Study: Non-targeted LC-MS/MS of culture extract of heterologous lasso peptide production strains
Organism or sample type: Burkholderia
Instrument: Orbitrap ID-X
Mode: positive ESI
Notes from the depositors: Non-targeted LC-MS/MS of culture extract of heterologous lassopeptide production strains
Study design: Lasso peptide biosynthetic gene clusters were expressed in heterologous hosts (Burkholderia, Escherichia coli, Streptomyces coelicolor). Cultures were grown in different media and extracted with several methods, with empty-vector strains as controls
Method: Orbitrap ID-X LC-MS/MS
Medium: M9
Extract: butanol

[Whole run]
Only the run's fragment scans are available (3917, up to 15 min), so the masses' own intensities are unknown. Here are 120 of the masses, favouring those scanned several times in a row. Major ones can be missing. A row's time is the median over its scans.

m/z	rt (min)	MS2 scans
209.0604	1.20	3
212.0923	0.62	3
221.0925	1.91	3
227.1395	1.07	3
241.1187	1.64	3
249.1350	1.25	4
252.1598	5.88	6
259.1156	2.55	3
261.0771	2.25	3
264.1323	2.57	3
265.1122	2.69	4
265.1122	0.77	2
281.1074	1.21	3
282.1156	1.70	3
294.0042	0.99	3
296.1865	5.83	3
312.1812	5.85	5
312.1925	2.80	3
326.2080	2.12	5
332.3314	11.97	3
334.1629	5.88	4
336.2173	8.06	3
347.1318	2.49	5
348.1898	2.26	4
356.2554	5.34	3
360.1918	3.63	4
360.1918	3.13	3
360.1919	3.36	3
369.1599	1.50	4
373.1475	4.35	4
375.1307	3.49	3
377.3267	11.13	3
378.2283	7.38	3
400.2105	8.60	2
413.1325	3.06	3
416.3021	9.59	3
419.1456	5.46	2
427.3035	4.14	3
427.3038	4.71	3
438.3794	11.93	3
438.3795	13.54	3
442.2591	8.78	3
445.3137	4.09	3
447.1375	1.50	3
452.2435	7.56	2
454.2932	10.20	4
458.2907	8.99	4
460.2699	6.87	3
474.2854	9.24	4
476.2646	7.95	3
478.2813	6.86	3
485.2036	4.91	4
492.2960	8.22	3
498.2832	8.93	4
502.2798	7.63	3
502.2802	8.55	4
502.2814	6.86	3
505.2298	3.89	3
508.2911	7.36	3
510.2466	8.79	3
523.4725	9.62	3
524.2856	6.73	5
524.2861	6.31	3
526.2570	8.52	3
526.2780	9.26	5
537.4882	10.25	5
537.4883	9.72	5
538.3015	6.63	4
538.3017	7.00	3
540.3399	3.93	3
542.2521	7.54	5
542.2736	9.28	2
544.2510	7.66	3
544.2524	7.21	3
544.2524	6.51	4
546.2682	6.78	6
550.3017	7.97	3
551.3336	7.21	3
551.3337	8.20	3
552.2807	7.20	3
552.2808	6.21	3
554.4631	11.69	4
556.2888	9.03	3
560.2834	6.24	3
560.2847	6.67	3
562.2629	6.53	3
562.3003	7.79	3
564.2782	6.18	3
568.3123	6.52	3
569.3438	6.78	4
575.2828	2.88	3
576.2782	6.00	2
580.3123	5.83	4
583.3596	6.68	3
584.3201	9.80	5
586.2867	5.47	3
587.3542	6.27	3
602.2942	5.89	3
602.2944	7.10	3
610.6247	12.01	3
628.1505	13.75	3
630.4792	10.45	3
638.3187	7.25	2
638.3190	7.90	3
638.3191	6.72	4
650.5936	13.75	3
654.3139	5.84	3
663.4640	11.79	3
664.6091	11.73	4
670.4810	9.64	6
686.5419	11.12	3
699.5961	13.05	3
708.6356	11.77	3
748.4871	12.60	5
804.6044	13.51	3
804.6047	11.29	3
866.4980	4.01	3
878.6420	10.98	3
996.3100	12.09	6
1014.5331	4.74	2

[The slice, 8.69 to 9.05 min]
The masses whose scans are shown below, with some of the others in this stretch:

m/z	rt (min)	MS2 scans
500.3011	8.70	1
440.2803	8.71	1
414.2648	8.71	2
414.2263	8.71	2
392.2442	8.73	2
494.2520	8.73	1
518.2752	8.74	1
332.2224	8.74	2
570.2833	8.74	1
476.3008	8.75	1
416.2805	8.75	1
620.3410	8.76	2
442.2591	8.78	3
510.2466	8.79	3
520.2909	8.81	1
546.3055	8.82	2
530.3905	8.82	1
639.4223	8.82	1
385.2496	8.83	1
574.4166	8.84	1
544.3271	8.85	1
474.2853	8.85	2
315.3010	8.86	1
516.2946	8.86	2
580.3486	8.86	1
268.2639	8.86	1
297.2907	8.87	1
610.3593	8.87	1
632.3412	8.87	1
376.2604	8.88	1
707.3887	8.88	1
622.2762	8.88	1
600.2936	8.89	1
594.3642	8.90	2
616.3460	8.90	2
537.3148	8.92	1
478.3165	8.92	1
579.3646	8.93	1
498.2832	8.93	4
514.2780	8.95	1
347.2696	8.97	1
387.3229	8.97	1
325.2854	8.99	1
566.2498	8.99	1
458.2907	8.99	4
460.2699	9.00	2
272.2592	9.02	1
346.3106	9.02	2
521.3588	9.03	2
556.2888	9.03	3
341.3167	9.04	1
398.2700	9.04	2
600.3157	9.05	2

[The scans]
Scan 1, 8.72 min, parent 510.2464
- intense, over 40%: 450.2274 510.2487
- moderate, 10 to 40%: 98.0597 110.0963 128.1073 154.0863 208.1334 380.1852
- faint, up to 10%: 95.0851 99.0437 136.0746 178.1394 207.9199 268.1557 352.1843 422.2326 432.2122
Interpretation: Composition C27H37NNaO7+; not identified further. This ion alone may not settle the call. Estimated probability 0.98.

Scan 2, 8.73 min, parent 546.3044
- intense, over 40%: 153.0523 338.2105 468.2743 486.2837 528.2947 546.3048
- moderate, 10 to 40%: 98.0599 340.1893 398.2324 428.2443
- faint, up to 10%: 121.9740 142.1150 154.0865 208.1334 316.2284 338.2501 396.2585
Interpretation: Best ion formula, uncertain: C30H44NO8+. This scan alone may not settle the call. Estimated probability 0.67.

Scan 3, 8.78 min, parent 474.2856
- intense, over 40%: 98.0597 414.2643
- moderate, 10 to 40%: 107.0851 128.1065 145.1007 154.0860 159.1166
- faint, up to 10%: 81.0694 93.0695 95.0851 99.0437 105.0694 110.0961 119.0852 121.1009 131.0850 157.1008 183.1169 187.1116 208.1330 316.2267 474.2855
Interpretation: Fragment formulas: 414.2643 C25H36NO4+, 154.0860 C8H12NO2+, 98.0597 C5H8NO+. Tentatively CC(=O)OC(C)C=CC(=O)NC1CC(C)C(CC=C(C)C=CC2OC(C)CC3(CO3)C2O)OC1C or a related isomer (C27H41NO7, [M+H-H2O]+). Estimated probability 0.51.
Ranked candidates:
- CC(=O)OC(C)C=CC(=O)NC1CC(C)C(CC=C(C)C=CC2OC(C)CC3(CO3)C2O)OC1C as [M+H-H2O]+: 0.11
- CC(=O)OC(C)C=CC(=O)NC1CC(C)C(CC=C(C)C=CC2CC3(CO3)CC(C)(O)O2)OC1C as [M+H-H2O]+: 0.04
- CC(=O)OC(C)C=CC(=O)NC1CC(C)C(CC=C(C)C=CC2CC3(C=C(C)O2)CO3)OC1C as [M+H]+ (in silico): 0.03
- not listed: 0.82

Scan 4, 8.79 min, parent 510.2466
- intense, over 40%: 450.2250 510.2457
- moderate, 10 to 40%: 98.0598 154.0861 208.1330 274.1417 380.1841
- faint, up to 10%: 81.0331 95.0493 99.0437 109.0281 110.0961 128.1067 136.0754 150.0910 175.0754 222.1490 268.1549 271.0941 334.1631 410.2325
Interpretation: Composition C27H37NNaO7+; not identified further. This ion alone may not settle the call. Estimated probability 0.97.

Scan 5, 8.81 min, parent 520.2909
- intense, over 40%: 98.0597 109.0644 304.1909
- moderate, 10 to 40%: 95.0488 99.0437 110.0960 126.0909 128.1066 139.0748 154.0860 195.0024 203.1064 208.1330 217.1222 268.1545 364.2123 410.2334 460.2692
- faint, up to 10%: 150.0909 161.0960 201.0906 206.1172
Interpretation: Peaks explained: 460.2692 C26H38NO6+, 304.1909 C18H26NO3+, 109.0644 C7H9O+, 98.0597 C5H8NO+. Likely formula C28H41NO8 ([M+H]+, ion C28H42NO8+). Estimated probability 0.74.
Ranked candidates for C28H41NO8 [M+H]+:
- Thailanstatin D, CC(=O)OC(C)C=CC(=O)NC1CC(C)C(CC=C(C)C=CC2CC3(CO3)CC(CC(=O)O)O2)OC1C: 0.19
- Spliceostatin D, C=C1CC(CC(=O)O)OC(C=CC(C)=CCC2OC(C)C(NC(=O)C=CC(C)OC(C)=O)CC2C)C1O: 0.06
- C=C1OC12CC(C)(O)OC(C=CC(C)=CCC1OC(C)C(NC(=O)C=CC(C)OC(C)=O)CC1C)C2O: 0.03
- not listed: 0.72

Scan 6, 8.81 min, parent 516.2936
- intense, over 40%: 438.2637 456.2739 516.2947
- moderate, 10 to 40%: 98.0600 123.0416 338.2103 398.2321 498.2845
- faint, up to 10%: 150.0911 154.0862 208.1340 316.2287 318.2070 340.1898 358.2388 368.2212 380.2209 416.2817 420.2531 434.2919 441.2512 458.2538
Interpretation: Peaks explained: 498.2845 C27H41NNaO6+, 438.2637 C27H36NO4+, 398.2321 C24H32NO4+, 338.2103 C20H29NNaO2+, 123.0416 C5H8NaO2+, 98.0600 C5H8NO+. Likely formula C27H43NO7 ([M+Na]+, ion C27H43NNaO7+). Estimated probability 0.99.

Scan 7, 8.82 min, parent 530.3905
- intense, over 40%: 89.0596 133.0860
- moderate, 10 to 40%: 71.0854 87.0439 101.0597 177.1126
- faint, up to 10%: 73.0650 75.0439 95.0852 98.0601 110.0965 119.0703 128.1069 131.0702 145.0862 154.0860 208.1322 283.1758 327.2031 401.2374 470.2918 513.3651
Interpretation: Assigned ions: 133.0860 C6H13O3+, 89.0596 C4H9O2+, 71.0854 C5H11+. Likely formula C25H52O10 ([M+NH4]+, ion C25H56NO10+). Estimated probability 0.95. Likely class: Glycerolipids.
Ranked candidates for C25H52O10 [M+NH4]+:
- CCCCCCCCOCC(O)COCCOCCOCCOCCOCCOCCOCCO (in silico): 0.06
- CCCCC(CC)COCC(O)COCCOCCOCCOCCOCCOCCOCCO (in silico): 0.04
- not listed: 0.90

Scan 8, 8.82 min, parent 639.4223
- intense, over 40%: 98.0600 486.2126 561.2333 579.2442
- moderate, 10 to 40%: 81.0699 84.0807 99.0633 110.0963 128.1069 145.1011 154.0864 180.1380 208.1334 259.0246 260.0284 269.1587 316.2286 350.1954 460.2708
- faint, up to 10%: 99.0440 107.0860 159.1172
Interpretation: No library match. No formula scored well. By mass alone: 154.0864 C8H12NO2+, 145.1011 C11H13+, 128.1069 C7H14NO+, 98.0600 C5H8NO+, 84.0807 C5H10N+. Possible markers: 84.0807 (lysine or pipecolate immonium).

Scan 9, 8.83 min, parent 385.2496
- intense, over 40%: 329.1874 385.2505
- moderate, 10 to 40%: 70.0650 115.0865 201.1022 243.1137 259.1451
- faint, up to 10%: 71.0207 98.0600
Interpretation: Assigned ions: 259.1451 C15H19N2O2+, 243.1137 C14H15N2O2+, 115.0865 C5H11N2O+, 70.0650 C4H8N+. Best ion formula, uncertain: C23H33N2O3+. Estimated probability 0.59.
Ranked candidates for C23H32N2O3 [M+H]+:
- CC(C)(C)OC(=O)NC(Cc1ccccc1)CC(O)C(N)Cc1ccccc1: 0.11
- not listed: 0.89

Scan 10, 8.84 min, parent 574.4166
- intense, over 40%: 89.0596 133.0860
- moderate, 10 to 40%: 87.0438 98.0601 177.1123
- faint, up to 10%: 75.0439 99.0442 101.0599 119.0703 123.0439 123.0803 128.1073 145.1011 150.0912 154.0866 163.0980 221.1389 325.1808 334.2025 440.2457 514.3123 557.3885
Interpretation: Fragment formulas: 133.0860 C6H13O3+, 89.0596 C4H9O2+, 87.0438 C4H7O2+. Likely formula C27H56O11 ([M+NH4]+, ion C27H60NO11+). Estimated probability 0.93.
Ranked candidates for C27H56O11 [M+NH4]+:
- CCCCCCCOCCOCCOCCOCCOCCOCCOCCOCCOCCOCCO: 0.52
- not listed: 0.48

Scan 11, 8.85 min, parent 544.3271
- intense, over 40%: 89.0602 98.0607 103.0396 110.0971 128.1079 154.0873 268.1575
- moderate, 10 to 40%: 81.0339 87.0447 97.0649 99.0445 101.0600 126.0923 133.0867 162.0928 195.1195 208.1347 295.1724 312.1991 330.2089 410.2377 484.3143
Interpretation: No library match. No formula scored well. By mass alone: 110.0971 C7H12N+, 103.0396 C4H7O3+, 99.0445 C5H7O2+, 98.0607 C5H8NO+, 89.0602 C4H9O2+. Possible markers: 89.0602 (polyethylene glycol unit).

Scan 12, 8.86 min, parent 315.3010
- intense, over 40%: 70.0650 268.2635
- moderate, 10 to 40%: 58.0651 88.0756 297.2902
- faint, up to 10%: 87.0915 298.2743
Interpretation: Fragment formulas: 268.2635 C17H34NO+, 88.0756 C4H10NO+, 70.0650 C4H8N+. Likely formula C18H38N2O2 ([M+H]+, ion C18H39N2O2+). Estimated probability 0.99.

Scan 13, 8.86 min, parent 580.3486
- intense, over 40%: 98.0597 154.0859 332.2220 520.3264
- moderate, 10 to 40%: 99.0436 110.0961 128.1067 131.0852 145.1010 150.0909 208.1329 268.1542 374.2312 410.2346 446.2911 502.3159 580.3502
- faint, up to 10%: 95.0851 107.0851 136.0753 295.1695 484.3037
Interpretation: Assigned product ions: 520.3264 C29H46NO7+, 332.2220 C20H30NO3+, 268.1542 C14H22NO4+, 154.0859 C8H12NO2+, 128.1067 C7H14NO+, 98.0597 C5H8NO+. Composition C31H50NO9+; not identified further. Estimated probability 1.00.

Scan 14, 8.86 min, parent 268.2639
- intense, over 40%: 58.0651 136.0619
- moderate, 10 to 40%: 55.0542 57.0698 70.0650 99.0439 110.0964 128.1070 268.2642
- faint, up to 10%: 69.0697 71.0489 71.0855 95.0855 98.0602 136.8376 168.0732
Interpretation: Assigned product ions: 110.0964 C7H12N+, 70.0650 C4H8N+, 58.0651 C3H8N+, 57.0698 C4H9+. Likely formula C17H33NO ([M+H]+, ion C17H34NO+). Estimated probability 0.75.
Ranked candidates for C17H33NO [M+H]+:
- CCCCCCCCCCCCCC(=O)NC1CC1 (in silico): 0.08
- C=CN(C)C(=O)CCCCCCCCCCCCC (in silico): 0.03
- not listed: 0.89

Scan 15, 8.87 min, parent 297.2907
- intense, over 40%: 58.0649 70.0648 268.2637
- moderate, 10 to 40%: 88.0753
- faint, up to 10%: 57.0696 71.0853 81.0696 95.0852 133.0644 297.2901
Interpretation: Comes out with scan 12, and together they fit one molecule, C18H38N2O2, as [M+H]+ there and [M+H-H2O]+ here. That would make the ion C18H37N2O+.

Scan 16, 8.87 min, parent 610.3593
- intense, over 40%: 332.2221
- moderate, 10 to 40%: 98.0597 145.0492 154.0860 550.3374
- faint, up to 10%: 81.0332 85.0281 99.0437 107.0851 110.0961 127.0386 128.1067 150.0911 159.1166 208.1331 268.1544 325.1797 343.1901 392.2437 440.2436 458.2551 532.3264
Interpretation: Peaks explained: 332.2221 C20H30NO3+, 98.0597 C5H8NO+. Composition C32H52NO10+; not identified further. Estimated probability 0.98.

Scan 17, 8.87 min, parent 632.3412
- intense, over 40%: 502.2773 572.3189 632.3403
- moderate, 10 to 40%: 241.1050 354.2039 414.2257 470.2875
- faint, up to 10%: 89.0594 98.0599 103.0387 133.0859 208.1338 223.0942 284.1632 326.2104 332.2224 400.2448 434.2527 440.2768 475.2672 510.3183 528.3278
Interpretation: Assigned ions: 502.2773 C26H41NNaO7+, 470.2875 C26H41NNaO5+, 354.2039 C20H29NNaO3+, 241.1050 C10H18NaO5+, 103.0387 C4H7O3+, 98.0599 C5H8NO+. Likely formula C32H51NO10 ([M+Na]+, ion C32H51NNaO10+). Estimated probability 0.95.

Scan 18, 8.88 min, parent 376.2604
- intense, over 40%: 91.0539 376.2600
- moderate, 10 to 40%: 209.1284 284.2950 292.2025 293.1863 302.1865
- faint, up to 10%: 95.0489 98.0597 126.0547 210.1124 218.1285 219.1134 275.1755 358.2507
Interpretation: Assigned ions: 302.1865 C17H24N3O2+, 91.0539 C7H7+. [M+H]+ of C21H33N3O3; best candidate, uncertain: CC(C)(C)C(=O)Nc1cc(NC(=O)C(C)(C)C)cc(NC(=O)C(C)(C)C)c1. Estimated probability 0.52.
Ranked candidates for C21H33N3O3 [M+H]+:
- CC(C)(C)C(=O)Nc1cc(NC(=O)C(C)(C)C)cc(NC(=O)C(C)(C)C)c1: 0.52
- N-[3,5-bis(2-methylbutanoylamino)phenyl]-2-methylbutanamide, CCC(C)C(=O)Nc1cc(NC(=O)C(C)CC)cc(NC(=O)C(C)CC)c1: 0.06
- N-[3,5-bis(3-methylbutanoylamino)phenyl]-3-methylbutanamide, CC(C)CC(=O)Nc1cc(NC(=O)CC(C)C)cc(NC(=O)CC(C)C)c1: 0.03
- not listed: 0.39

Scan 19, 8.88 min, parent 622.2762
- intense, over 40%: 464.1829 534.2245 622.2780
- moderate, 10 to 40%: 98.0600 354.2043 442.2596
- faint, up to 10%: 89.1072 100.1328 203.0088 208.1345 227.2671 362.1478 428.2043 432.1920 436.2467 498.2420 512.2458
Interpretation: [M+Na]+ of C30H46ClNO9; best candidate, uncertain: Thailanstatin C, CC(C=CC1OC(CC(=O)O)CC(O)(CCl)C1O)=CCC1OC(C)C(NC(=O)C=CC(C)OC(=O)C(C)C)CC1C. This ion alone may not settle the call. Estimated probability 0.68.

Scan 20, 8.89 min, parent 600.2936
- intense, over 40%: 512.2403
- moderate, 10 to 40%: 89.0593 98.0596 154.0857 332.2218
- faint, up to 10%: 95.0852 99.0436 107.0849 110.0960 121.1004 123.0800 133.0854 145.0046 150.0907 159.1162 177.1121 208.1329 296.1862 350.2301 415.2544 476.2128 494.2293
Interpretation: Appears at about the same time as scan 19, and together they fit one molecule, C30H46ClNO9, as [M+Na]+ there and [M+H]+ here. [M+H]+ of C30H46ClNO9, probably Thailanstatin C, CC(C=CC1OC(CC(=O)O)CC(O)(CCl)C1O)=CCC1OC(C)C(NC(=O)C=CC(C)OC(=O)C(C)C)CC1C. Estimated probability 0.73.
Ranked candidates for C30H46ClNO9 [M+H]+:
- Thailanstatin C, CC(C=CC1OC(CC(=O)O)CC(O)(CCl)C1O)=CCC1OC(C)C(NC(=O)C=CC(C)OC(=O)C(C)C)CC1C: 0.73
- not listed: 0.27

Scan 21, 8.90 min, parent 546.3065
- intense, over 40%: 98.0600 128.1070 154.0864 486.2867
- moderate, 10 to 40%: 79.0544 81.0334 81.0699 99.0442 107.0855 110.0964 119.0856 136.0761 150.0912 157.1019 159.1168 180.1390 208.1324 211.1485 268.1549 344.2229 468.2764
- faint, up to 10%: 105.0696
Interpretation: Assigned product ions: 486.2867 C28H40NO6+, 180.1390 C11H18NO+, 154.0864 C8H12NO2+, 128.1070 C7H14NO+, 110.0964 C7H12N+, 98.0600 C5H8NO+. Composition C30H44NO8+; not identified further. Estimated probability 1.00.

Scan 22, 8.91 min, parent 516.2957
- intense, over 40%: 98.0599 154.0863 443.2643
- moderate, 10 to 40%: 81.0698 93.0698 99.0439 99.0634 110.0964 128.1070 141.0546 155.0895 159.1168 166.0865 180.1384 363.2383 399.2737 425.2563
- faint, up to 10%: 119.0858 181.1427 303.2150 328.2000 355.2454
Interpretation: Composition C29H42NO7+; not identified further. This scan alone may not settle the call. Estimated probability 0.94.

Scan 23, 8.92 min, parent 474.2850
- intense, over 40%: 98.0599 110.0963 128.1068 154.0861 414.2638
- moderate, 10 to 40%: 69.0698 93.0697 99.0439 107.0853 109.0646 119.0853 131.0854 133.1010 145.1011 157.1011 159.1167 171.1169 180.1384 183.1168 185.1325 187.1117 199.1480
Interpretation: Fragments: 414.2638 C25H36NO4+, 154.0861 C8H12NO2+, 98.0599 C5H8NO+. Tentatively CC(=O)OC(C)C=CC(=O)NC1CC(C)C(CC=C(C)C=CC2OC(C)CC3(CO3)C2O)OC1C or a related isomer (C27H41NO7, [M+H-H2O]+). Estimated probability 0.51.
Ranked candidates:
- CC(=O)OC(C)C=CC(=O)NC1CC(C)C(CC=C(C)C=CC2OC(C)CC3(CO3)C2O)OC1C as [M+H-H2O]+: 0.11
- CC(=O)OC(C)C=CC(=O)NC1CC(C)C(CC=C(C)C=CC2CC3(CO3)CC(C)(O)O2)OC1C as [M+H-H2O]+: 0.04
- CC(=O)OC(C)C=CC(=O)NC1CC(C)C(CC=C(C)C=CC2CC3(C=C(C)O2)CO3)OC1C as [M+H]+ (in silico): 0.03
- not listed: 0.82

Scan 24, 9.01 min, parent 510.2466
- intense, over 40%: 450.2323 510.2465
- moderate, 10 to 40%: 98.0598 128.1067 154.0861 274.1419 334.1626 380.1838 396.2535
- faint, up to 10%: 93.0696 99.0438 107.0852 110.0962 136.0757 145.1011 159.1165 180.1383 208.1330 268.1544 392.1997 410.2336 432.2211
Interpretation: Composition C27H37NNaO7+; not identified further. This ion alone may not settle the call. Estimated probability 0.97.

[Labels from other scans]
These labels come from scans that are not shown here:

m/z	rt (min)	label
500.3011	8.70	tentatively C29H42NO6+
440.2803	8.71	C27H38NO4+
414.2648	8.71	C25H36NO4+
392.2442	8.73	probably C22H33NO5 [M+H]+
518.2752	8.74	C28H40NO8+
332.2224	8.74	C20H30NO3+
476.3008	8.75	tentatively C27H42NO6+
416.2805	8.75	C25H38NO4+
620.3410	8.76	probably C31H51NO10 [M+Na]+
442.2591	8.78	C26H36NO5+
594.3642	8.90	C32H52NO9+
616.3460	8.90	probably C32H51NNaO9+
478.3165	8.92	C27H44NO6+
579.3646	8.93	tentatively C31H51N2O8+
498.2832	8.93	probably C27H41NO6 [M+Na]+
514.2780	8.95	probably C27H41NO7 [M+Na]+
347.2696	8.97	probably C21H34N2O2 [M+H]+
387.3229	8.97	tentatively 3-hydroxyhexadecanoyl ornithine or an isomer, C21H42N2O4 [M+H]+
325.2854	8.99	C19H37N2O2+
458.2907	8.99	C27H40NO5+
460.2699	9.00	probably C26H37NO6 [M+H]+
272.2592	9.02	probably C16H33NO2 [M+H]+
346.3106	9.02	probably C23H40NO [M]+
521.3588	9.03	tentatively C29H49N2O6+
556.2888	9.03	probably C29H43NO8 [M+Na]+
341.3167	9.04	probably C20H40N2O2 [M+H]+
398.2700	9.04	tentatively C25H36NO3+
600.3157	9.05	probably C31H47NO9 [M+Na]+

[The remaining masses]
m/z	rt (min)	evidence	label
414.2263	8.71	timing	probably [M+Na]+ of the molecule that gives 392.2442 (C22H33NO5)
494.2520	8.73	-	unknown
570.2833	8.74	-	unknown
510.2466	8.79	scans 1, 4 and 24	probably C27H37NNaO7+
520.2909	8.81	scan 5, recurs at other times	probably C28H41NO8 [M+H]+ (perhaps background, or a peak's tail)
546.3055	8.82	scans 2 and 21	tentatively C30H44NO8+
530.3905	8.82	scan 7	probably C25H52O10 [M+NH4]+
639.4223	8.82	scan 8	unknown
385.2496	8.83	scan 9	tentatively C23H33N2O3+
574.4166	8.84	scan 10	probably C27H56O11 [M+NH4]+
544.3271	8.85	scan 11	unknown
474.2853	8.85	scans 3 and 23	tentatively CC(=O)OC(C)C=CC(=O)NC1CC(C)C(CC=C(C)C=CC2OC(C)CC3(CO3)C2O)OC1C or an isomer, C27H41NO7 [M+H-H2O]+
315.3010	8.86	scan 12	probably C18H38N2O2 [M+H]+
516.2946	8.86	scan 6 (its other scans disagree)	probably C27H43NO7 [M+Na]+
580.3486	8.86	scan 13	C31H50NO9+
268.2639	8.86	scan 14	probably C17H33NO [M+H]+
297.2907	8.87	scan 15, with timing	probably [M+H-H2O]+ of the molecule that gives 315.3010 (C18H38N2O2)
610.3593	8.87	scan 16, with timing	probably [M+H]+ of the molecule that gives 632.3412 (C32H51NO10)
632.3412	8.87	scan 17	probably C32H51NO10 [M+Na]+
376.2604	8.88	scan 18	tentatively CC(C)(C)C(=O)Nc1cc(NC(=O)C(C)(C)C)cc(NC(=O)C(C)(C)C)c1, C21H33N3O3 [M+H]+, usually a lab contaminant
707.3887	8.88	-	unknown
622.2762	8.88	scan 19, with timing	probably [M+Na]+ of the molecule that gives 600.2936 (likely Thailanstatin C)
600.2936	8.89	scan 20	likely Thailanstatin C, C30H46ClNO9 [M+H]+
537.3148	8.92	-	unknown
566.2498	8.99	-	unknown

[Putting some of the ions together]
- At 8.73 min, 2 masses probably come from one molecule, C22H33NO5: 392.2442 [M+H]+ and 414.2263 [M+Na]+.
- At 8.86 min, 2 masses probably come from one molecule, C18H38N2O2: 315.3010 [M+H]+ and 297.2907 [M+H-H2O]+.
- At 8.87 min, 2 masses probably come from one molecule, C32H51NO10: 632.3412 [M+Na]+ and 610.3593 [M+H]+.
- At 8.89 min, 2 masses probably come from one molecule, likely Thailanstatin C (C30H46ClNO9): 600.2936 [M+H]+ and 622.2762 [M+Na]+.